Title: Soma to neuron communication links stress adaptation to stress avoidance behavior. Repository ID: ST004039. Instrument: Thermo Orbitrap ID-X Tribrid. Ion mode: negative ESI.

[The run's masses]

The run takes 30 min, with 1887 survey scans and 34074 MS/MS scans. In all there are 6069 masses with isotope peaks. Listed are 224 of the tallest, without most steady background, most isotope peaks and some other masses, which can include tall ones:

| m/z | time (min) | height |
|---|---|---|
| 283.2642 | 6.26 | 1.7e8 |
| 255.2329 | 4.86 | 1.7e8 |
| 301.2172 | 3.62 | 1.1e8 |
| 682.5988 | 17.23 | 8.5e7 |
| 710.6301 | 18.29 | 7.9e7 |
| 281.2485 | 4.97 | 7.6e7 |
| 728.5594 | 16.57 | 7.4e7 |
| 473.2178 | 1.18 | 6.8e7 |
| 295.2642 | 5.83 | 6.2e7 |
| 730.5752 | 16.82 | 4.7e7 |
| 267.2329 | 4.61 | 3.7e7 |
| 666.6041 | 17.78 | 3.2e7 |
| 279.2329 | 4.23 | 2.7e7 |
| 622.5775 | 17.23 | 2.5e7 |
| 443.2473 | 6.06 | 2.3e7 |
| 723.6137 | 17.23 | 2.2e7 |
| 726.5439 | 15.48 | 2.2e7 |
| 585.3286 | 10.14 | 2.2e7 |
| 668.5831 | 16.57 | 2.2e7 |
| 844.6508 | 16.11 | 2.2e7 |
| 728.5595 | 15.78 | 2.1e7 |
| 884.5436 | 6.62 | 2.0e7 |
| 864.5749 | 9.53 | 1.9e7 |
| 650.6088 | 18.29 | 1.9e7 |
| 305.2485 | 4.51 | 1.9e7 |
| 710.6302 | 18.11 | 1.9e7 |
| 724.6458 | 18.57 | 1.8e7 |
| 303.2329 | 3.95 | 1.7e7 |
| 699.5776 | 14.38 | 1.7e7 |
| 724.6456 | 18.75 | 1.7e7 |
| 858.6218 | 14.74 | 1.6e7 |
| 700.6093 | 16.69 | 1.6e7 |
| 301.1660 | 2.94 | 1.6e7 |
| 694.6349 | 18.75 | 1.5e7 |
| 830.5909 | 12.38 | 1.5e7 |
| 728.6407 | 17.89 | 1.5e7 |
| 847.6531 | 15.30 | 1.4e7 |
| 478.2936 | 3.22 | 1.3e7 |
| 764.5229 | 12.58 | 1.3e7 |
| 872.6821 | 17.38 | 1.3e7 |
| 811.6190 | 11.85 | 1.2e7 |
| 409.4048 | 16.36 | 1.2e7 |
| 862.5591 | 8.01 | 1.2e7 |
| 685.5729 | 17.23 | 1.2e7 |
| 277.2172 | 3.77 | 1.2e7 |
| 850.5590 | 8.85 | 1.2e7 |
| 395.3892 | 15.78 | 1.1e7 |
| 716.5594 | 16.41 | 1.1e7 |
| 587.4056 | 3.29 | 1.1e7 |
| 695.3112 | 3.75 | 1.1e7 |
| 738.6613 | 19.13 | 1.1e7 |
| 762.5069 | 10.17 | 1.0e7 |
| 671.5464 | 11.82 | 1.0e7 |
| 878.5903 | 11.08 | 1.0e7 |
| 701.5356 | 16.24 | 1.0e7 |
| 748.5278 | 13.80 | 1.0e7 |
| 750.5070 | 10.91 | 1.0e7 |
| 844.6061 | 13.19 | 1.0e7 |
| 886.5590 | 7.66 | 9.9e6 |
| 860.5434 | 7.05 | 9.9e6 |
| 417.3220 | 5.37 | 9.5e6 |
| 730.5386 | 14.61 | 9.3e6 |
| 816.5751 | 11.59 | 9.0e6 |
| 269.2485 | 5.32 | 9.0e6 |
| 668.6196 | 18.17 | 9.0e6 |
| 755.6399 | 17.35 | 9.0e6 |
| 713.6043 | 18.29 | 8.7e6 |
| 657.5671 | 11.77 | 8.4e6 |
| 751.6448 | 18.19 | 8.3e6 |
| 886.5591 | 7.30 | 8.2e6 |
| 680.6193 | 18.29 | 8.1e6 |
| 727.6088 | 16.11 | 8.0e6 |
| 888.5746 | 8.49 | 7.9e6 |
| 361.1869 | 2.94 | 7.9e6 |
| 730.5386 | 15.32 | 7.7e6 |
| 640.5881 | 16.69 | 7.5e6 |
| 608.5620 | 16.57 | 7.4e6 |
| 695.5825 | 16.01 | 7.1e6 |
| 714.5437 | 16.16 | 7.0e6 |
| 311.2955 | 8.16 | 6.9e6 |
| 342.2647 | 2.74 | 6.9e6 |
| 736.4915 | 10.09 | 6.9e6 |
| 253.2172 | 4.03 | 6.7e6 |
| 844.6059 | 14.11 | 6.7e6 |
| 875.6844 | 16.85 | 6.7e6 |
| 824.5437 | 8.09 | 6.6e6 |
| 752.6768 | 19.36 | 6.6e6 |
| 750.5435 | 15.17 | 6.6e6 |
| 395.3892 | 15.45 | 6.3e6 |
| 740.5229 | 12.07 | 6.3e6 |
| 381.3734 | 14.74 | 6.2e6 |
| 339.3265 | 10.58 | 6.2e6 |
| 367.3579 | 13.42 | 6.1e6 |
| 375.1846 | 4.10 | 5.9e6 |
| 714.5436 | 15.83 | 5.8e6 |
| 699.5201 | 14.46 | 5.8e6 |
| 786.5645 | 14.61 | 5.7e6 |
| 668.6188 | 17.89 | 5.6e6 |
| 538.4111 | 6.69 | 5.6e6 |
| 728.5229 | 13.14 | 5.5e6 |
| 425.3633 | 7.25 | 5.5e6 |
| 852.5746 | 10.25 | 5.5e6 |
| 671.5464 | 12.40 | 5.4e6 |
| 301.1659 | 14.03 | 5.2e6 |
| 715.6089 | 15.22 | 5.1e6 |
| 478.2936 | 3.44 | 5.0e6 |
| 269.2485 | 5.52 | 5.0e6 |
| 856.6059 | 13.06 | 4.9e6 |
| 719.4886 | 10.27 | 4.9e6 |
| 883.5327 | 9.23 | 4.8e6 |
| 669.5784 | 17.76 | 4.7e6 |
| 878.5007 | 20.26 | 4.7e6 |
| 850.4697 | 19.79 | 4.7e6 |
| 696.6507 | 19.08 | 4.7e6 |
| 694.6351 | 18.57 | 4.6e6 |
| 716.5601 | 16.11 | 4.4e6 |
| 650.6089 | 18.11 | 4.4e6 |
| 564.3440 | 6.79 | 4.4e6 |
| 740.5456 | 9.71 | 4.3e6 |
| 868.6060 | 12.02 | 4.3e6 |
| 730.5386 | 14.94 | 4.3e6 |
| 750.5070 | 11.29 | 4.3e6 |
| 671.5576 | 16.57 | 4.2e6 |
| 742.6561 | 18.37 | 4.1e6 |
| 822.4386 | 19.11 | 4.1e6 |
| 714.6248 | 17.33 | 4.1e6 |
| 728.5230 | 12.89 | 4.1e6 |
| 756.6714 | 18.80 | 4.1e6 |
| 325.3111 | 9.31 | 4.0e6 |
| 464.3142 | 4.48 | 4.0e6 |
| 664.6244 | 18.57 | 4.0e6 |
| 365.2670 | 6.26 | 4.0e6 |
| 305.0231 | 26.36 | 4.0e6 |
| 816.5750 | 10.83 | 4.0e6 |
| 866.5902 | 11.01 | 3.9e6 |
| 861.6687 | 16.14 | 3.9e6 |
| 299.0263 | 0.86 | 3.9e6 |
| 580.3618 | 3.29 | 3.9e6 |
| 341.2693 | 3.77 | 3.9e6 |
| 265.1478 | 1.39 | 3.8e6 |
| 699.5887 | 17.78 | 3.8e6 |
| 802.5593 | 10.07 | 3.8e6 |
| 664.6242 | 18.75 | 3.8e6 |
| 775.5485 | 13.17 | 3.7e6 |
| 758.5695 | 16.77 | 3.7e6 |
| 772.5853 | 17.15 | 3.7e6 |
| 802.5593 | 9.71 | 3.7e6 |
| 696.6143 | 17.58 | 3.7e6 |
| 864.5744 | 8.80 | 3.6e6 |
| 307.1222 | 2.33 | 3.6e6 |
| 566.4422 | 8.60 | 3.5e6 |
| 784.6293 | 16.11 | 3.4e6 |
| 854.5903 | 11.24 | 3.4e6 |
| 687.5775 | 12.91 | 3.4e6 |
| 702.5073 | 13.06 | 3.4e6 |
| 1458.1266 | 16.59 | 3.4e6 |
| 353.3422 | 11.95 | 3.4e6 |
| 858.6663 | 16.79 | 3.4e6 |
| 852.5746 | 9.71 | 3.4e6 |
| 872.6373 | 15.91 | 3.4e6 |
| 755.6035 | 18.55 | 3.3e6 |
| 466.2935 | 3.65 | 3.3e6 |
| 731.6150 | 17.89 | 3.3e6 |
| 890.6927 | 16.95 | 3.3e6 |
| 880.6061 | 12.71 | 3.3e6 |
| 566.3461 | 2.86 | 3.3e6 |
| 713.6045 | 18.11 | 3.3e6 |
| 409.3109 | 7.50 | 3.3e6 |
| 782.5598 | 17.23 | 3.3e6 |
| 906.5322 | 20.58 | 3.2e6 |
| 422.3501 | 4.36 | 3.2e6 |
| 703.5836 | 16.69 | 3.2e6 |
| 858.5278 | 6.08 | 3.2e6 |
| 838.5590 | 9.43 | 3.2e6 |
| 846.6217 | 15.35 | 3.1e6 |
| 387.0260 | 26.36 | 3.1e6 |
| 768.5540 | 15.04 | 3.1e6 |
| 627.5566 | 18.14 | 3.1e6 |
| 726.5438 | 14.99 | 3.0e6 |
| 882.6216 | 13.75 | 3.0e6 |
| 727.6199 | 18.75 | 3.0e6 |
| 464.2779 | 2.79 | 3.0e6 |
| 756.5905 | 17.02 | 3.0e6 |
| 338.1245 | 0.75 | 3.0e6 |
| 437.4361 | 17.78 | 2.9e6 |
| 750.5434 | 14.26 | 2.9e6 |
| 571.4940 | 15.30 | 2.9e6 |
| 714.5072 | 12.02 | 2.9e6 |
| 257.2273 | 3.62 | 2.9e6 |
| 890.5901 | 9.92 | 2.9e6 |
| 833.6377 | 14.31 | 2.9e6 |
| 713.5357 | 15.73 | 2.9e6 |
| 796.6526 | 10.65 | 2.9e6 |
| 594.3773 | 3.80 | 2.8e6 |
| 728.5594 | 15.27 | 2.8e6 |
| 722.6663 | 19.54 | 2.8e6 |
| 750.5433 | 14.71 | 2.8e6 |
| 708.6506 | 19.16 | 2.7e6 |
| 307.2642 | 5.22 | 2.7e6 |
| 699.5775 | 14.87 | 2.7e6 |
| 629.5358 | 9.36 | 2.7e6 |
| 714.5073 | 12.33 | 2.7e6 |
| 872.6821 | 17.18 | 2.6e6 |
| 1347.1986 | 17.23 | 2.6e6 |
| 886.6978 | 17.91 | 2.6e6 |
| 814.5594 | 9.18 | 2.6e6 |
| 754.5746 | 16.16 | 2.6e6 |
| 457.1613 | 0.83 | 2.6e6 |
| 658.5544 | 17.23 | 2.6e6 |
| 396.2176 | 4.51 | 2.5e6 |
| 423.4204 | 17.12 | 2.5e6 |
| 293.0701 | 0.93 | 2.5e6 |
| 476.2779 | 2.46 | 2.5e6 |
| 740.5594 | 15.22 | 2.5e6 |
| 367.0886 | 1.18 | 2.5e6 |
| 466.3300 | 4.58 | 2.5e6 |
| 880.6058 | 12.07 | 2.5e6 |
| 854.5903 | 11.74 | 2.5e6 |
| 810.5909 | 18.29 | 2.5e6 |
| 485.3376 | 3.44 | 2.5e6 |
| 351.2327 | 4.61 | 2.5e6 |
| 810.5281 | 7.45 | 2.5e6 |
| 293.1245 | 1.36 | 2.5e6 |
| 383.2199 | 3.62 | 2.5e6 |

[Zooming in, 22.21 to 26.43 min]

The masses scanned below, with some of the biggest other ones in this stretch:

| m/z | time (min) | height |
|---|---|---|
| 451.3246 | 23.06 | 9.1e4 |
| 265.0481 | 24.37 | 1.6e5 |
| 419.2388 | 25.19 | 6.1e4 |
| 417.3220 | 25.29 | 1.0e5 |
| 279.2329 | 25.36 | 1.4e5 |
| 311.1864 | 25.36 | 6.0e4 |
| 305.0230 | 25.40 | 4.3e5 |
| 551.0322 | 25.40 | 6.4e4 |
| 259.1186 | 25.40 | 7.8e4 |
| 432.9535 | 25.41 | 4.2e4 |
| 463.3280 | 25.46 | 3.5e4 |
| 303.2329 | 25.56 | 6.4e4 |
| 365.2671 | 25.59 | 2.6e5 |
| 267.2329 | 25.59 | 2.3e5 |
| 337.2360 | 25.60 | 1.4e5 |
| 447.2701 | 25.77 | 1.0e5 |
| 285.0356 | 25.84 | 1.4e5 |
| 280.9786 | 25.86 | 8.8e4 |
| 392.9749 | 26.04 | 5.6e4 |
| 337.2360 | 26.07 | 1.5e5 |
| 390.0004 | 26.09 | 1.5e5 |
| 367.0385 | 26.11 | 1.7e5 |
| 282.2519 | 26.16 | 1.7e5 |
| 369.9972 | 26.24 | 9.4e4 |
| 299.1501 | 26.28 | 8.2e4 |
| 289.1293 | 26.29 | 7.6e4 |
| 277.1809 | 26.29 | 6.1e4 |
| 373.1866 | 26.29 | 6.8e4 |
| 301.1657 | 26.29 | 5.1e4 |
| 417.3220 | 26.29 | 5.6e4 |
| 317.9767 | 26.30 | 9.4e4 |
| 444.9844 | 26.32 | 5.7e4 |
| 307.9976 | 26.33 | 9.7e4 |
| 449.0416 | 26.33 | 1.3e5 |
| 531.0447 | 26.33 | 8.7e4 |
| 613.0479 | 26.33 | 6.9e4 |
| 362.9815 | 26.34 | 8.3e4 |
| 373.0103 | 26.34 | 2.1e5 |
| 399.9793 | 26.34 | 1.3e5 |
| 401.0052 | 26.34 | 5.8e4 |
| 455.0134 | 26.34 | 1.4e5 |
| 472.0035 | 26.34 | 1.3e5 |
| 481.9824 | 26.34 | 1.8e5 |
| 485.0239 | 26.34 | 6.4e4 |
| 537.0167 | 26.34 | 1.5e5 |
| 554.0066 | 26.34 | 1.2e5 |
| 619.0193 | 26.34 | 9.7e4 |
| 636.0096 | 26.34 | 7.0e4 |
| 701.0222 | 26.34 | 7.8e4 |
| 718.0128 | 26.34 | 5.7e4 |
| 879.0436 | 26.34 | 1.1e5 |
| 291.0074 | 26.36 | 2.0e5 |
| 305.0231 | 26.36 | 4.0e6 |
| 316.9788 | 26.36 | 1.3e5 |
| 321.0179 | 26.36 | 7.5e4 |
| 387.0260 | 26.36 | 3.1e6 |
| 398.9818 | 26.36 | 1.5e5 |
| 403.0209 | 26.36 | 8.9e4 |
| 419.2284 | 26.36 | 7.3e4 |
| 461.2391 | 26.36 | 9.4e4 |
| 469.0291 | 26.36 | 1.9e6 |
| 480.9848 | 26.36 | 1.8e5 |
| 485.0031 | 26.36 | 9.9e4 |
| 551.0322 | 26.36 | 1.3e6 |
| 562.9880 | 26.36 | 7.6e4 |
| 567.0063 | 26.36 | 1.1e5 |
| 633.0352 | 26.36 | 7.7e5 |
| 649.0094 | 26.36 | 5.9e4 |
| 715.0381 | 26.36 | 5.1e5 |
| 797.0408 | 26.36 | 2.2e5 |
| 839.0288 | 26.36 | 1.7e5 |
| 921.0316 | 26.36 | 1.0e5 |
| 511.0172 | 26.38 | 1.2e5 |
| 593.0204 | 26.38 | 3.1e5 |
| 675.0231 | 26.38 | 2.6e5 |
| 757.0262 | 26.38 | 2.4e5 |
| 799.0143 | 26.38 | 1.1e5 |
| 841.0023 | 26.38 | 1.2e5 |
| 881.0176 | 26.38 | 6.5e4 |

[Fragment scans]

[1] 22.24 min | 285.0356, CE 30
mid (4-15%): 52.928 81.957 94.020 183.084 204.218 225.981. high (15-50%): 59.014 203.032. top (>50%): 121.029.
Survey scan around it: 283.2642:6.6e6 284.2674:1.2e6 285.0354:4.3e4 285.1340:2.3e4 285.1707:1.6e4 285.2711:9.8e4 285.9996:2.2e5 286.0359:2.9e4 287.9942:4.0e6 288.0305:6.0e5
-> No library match. No confident formula. The spectrum may be mixed.

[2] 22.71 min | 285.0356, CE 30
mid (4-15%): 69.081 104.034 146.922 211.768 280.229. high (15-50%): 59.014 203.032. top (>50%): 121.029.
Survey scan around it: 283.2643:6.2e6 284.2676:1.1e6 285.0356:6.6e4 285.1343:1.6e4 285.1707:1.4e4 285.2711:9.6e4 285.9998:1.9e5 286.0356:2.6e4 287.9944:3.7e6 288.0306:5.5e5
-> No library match. Formula candidates: C10H9N2O8-, score 0.24. The spectrum may be mixed.

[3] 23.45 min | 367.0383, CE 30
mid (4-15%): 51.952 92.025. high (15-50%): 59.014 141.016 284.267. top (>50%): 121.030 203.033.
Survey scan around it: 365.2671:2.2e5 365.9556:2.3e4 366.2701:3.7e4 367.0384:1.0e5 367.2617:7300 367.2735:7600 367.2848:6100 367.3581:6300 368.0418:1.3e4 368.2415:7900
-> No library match. No confident formula.

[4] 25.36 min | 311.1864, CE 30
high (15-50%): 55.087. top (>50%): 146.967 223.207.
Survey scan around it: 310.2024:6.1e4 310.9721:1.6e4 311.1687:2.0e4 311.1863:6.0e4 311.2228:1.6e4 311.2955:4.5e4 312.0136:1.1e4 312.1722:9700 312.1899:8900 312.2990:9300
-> Likely formula C17H28O5 ([M-H]-, ion C17H27O5-). A better scan would help confirm this. The spectrum may be mixed.
Chance of each structure for C17H28O5 [M-H]-:
- 11-(2-hydroxy-3,4-dimethyl-5-oxofuran-2-yl)undecanoic acid, CC1=C(C)C(O)(CCCCCCCCCCC(=O)O)OC1=O: 10%
- COC(C)(C)CCCC(C)CC=C(C(=O)O)C(C)=CC(=O)O: 8%
- something else: 82%
Annotated peaks:
- 223.207 = C15H27O- (loss of C2O4)

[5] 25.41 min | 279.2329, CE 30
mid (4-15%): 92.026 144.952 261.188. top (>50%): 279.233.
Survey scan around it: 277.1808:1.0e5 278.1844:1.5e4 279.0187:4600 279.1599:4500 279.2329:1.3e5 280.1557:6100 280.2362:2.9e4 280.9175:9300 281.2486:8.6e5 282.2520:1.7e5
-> Tentative composition C18H31O2-. A better scan would help confirm this.

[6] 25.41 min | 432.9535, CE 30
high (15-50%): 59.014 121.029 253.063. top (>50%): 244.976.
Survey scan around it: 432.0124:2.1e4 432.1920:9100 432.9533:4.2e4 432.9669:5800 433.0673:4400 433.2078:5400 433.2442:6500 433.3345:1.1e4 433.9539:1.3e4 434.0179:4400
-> Likely inorganic or metal-containing ion. A better scan would help confirm this.

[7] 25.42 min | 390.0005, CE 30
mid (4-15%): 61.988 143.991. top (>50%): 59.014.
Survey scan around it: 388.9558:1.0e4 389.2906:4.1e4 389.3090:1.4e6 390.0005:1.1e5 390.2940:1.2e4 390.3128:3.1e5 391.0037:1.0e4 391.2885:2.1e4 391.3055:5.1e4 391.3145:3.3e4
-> Reads as salt cluster ion (C8H12NO11Na4-). The spectrum may be mixed.

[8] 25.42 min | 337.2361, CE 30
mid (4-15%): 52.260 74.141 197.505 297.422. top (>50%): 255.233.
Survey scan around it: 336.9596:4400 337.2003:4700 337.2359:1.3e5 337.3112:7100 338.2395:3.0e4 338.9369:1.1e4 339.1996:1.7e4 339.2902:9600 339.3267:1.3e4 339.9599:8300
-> Tentative composition C18H34NaO4-. This ion alone may not settle the call.
Annotated peaks:
- 255.233 = C16H31O2- (loss of C2H3NaO2)

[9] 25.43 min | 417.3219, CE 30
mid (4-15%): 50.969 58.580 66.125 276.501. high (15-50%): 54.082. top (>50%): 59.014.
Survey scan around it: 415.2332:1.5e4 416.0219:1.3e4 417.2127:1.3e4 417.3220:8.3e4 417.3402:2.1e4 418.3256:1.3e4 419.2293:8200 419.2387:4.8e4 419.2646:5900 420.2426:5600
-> Tentative composition C23H45O6-.
Annotated peaks:
- 59.014 = C2H3O2-

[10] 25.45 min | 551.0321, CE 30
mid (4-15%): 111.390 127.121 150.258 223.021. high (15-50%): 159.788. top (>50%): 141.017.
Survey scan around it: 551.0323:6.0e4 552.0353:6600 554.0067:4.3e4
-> Reads as salt cluster ion (C14H21O14Na6-). A better scan would help confirm this.

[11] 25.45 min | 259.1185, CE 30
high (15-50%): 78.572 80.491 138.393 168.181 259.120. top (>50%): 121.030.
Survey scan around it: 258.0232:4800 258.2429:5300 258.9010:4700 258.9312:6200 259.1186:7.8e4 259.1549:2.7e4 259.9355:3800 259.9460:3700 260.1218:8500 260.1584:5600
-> Composition C12H19O6-; not identified further. A better scan would help confirm this.

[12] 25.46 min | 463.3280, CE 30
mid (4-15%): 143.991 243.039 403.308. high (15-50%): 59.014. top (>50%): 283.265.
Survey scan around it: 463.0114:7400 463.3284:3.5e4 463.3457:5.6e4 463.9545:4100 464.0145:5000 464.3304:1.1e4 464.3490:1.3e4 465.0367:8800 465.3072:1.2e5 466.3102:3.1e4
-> Tentative composition C24H47O8-. This ion alone may not settle the call. The spectrum may be mixed.
Annotated peaks:
- 59.014 = C2H3O2-
- 283.265 = C18H35O2- (loss of C6H12O6)

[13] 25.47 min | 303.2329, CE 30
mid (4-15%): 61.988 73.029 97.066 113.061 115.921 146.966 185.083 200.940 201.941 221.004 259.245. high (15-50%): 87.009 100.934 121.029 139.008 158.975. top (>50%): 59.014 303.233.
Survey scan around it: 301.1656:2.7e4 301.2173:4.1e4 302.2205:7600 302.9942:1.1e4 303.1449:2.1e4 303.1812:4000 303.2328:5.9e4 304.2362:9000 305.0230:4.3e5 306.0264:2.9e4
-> Composition C20H31O2-; not identified further.

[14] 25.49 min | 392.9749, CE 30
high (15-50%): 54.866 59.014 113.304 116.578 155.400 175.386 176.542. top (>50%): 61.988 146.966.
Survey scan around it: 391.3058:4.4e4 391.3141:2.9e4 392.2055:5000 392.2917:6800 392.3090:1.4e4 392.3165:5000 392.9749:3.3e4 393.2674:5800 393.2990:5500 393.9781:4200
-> Reads as salt cluster ion (C6H9N2O12Na4-). The spectrum may be mixed.

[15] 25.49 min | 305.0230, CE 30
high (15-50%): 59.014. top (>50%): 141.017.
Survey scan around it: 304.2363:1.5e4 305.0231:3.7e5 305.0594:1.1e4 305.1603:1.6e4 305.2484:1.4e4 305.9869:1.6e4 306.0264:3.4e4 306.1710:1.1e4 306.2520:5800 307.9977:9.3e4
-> Reads as salt cluster ion (C8H12O8Na3-).

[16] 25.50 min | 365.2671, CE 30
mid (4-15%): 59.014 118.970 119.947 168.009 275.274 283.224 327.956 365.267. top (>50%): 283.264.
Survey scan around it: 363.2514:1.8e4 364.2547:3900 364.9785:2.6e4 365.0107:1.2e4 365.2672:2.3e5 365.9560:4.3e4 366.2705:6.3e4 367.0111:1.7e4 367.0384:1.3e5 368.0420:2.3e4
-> Tentative composition C20H38NaO4-. This ion alone may not settle the call.
Annotated peaks:
- 59.014 = C2H3O2-
- 283.224 = C15H32NaO3- (loss of C5H6O)
- 283.264 = C18H35O2- (loss of C2H3NaO2)
- 365.267 = C20H38NaO4- (precursor)

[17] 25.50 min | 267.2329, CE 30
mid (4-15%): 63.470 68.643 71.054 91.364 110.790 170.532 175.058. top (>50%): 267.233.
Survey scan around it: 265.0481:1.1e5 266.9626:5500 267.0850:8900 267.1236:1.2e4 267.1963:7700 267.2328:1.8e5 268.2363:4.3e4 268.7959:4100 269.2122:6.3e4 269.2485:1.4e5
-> Tentative composition C17H31O2-. A better scan would help confirm this.

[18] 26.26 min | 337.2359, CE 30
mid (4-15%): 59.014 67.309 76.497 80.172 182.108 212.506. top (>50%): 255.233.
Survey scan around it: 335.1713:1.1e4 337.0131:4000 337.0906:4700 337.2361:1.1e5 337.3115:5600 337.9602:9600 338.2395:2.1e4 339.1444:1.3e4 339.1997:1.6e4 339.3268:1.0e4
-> Composition C18H34NaO4-; not identified further. This ion alone may not settle the call.
Annotated peaks:
- 59.014 = C2H3O2-
- 255.233 = C16H31O2- (loss of C2H3NaO2)

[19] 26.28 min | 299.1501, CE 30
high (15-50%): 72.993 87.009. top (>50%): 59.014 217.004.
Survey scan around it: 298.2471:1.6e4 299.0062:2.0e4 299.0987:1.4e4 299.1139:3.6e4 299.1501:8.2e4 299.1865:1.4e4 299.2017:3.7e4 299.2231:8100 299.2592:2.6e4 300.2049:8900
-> Tentative composition C15H23O6-. A better scan would help confirm this. The spectrum may be mixed.
Annotated peaks:
- 59.014 = C2H3O2-
- 72.993 = C2HO3-
- 87.009 = C3H3O3-

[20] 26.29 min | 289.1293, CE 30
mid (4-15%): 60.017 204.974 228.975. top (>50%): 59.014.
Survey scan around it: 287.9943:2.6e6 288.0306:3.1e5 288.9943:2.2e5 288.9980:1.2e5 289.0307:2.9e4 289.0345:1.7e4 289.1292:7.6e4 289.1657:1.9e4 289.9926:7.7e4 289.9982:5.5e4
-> Tentative composition C13H21O7-. A better scan would help confirm this. The spectrum may be mixed.
Annotated peaks:
- 59.014 = C2H3O2-

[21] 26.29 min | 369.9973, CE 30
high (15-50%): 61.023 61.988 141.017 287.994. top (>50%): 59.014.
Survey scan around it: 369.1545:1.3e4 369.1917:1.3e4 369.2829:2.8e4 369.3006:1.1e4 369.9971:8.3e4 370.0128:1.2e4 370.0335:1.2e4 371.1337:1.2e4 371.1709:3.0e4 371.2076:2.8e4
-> Tentative composition C13H6F6NO3S-. A better scan would help confirm this.
Annotated peaks:
- 59.014 = C2H3O2-
- 141.017 = C4H4F3O2-
- 287.994 = C11H5F3NO3S- (loss of C2HF3)

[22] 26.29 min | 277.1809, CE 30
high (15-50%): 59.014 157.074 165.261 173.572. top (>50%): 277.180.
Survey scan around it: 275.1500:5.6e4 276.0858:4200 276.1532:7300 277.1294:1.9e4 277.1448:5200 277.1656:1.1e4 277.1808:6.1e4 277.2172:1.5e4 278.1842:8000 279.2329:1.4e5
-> Tentative composition C17H25O3-. A better scan would help confirm this.

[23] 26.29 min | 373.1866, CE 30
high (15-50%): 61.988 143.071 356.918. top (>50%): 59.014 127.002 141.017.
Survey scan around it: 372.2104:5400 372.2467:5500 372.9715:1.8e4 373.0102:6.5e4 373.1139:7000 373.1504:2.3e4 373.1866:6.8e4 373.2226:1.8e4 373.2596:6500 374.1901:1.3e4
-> Tentative composition C18H29O8-. A better scan would help confirm this. Some main peaks are unassigned, so the spectrum may be mixed. The spectrum may be mixed.

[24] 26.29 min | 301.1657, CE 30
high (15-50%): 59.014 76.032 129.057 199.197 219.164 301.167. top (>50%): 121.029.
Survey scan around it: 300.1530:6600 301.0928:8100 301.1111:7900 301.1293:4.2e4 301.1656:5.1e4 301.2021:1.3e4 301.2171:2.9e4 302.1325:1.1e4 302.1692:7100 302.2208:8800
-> Composition C15H25O6-; not identified further. A better scan would help confirm this. The spectrum may be mixed.
Annotated peaks:
- 59.014 = C2H3O2-
- 76.032 = C6H4-•
- 121.029 = C7H5O2-
- 301.167 = C15H25O6- (precursor)

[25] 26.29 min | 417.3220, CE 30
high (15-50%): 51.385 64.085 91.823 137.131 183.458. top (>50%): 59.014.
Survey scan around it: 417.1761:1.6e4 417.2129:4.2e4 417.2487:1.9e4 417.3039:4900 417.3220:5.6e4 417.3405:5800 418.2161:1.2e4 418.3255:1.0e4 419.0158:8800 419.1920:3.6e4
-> Tentative composition C23H45O6-. The spectrum may be mixed.
Annotated peaks:
- 59.014 = C2H3O2-

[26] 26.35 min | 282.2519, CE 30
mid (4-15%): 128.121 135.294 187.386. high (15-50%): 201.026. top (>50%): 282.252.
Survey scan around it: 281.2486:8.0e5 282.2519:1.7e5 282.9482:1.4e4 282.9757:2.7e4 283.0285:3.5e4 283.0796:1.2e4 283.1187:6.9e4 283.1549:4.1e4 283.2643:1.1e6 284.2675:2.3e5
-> Tentative composition C18H33O2-. What was isolated is the M+1 isotope of that ion.

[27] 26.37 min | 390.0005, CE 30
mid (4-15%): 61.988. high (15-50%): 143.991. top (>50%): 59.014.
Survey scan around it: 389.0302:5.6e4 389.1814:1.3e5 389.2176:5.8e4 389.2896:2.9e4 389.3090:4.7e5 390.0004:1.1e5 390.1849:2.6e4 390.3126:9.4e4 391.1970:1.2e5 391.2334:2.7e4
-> Reads as salt cluster ion (C8H12NO11Na4-). The spectrum may be mixed.

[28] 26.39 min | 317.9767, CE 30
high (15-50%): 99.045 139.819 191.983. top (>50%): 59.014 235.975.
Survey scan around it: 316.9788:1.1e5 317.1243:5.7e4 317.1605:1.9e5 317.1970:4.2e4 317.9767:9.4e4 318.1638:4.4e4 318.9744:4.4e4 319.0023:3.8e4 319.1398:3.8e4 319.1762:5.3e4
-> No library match. No confident formula. The spectrum may be mixed.

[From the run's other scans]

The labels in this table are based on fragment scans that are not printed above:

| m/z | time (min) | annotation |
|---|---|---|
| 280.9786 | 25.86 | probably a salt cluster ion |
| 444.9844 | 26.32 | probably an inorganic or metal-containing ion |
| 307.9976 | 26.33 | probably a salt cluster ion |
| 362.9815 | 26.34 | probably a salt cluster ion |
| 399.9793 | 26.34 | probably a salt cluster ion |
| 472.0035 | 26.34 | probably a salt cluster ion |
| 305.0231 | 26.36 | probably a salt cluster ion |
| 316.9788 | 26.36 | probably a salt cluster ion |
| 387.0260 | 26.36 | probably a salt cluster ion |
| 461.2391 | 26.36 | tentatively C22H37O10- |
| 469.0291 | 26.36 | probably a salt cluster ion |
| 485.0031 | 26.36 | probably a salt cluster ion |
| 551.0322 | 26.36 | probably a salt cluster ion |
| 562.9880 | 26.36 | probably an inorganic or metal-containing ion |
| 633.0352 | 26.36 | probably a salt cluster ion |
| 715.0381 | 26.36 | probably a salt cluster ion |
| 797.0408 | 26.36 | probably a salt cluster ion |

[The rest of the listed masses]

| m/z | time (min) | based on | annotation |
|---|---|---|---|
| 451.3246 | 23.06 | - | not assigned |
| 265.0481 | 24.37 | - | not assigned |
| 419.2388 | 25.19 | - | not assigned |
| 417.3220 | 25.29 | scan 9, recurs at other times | tentatively C23H45O6- (perhaps background, or a peak's tail) |
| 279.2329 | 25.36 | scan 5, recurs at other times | tentatively C18H31O2- (perhaps background, or a peak's tail) |
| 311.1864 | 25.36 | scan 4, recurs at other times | probably C17H28O5 [M-H]- (the spectrum may be mixed) (perhaps background, or a peak's tail) |
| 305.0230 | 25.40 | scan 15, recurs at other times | probably a salt cluster ion (perhaps background, or a peak's tail) |
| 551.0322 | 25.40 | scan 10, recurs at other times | probably a salt cluster ion (perhaps background, or a peak's tail) |
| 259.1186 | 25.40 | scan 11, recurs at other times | probably C12H19O6- (perhaps background, or a peak's tail) |
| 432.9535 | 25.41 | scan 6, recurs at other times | probably an inorganic or metal-containing ion (perhaps background, or a peak's tail) |
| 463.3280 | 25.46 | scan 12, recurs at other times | tentatively C24H47O8- (the spectrum may be mixed) (perhaps background, or a peak's tail) |
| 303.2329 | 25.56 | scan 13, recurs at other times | probably C20H31O2- (perhaps background, or a peak's tail) |
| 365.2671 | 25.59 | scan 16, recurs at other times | tentatively C20H38NaO4- (perhaps background, or a peak's tail) |
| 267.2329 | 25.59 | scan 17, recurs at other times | tentatively C17H31O2- (perhaps background, or a peak's tail) |
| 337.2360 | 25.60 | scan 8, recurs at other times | tentatively C18H34NaO4- (perhaps background, or a peak's tail) |
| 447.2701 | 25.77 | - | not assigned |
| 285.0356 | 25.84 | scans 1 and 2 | not assigned |
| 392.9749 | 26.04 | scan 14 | probably a salt cluster ion |
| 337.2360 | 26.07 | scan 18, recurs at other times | probably C18H34NaO4- (perhaps background, or a peak's tail) |
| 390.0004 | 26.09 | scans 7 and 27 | probably a salt cluster ion |
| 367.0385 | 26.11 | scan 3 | not assigned |
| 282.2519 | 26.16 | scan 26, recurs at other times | perhaps an isotope peak of C18H33O2- (perhaps background, or a peak's tail) |
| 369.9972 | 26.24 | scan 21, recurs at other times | tentatively C13H6F6NO3S- (perhaps background, or a peak's tail) |
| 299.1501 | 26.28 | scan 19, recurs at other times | tentatively C15H23O6- (the spectrum may be mixed) (perhaps background, or a peak's tail) |
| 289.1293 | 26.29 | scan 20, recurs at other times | tentatively C13H21O7- (the spectrum may be mixed) (perhaps background, or a peak's tail) |
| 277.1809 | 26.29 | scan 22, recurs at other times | tentatively C17H25O3- (perhaps background, or a peak's tail) |
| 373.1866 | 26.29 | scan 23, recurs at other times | tentatively C18H29O8- (the spectrum may be mixed) (perhaps background, or a peak's tail) |
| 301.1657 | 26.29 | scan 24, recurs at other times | probably C15H25O6- (the spectrum may be mixed) (perhaps background, or a peak's tail) |
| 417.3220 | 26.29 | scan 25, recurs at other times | tentatively C23H45O6- (the spectrum may be mixed) (perhaps background, or a peak's tail) |
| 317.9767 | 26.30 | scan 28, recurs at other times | not assigned (perhaps background, or a peak's tail) |
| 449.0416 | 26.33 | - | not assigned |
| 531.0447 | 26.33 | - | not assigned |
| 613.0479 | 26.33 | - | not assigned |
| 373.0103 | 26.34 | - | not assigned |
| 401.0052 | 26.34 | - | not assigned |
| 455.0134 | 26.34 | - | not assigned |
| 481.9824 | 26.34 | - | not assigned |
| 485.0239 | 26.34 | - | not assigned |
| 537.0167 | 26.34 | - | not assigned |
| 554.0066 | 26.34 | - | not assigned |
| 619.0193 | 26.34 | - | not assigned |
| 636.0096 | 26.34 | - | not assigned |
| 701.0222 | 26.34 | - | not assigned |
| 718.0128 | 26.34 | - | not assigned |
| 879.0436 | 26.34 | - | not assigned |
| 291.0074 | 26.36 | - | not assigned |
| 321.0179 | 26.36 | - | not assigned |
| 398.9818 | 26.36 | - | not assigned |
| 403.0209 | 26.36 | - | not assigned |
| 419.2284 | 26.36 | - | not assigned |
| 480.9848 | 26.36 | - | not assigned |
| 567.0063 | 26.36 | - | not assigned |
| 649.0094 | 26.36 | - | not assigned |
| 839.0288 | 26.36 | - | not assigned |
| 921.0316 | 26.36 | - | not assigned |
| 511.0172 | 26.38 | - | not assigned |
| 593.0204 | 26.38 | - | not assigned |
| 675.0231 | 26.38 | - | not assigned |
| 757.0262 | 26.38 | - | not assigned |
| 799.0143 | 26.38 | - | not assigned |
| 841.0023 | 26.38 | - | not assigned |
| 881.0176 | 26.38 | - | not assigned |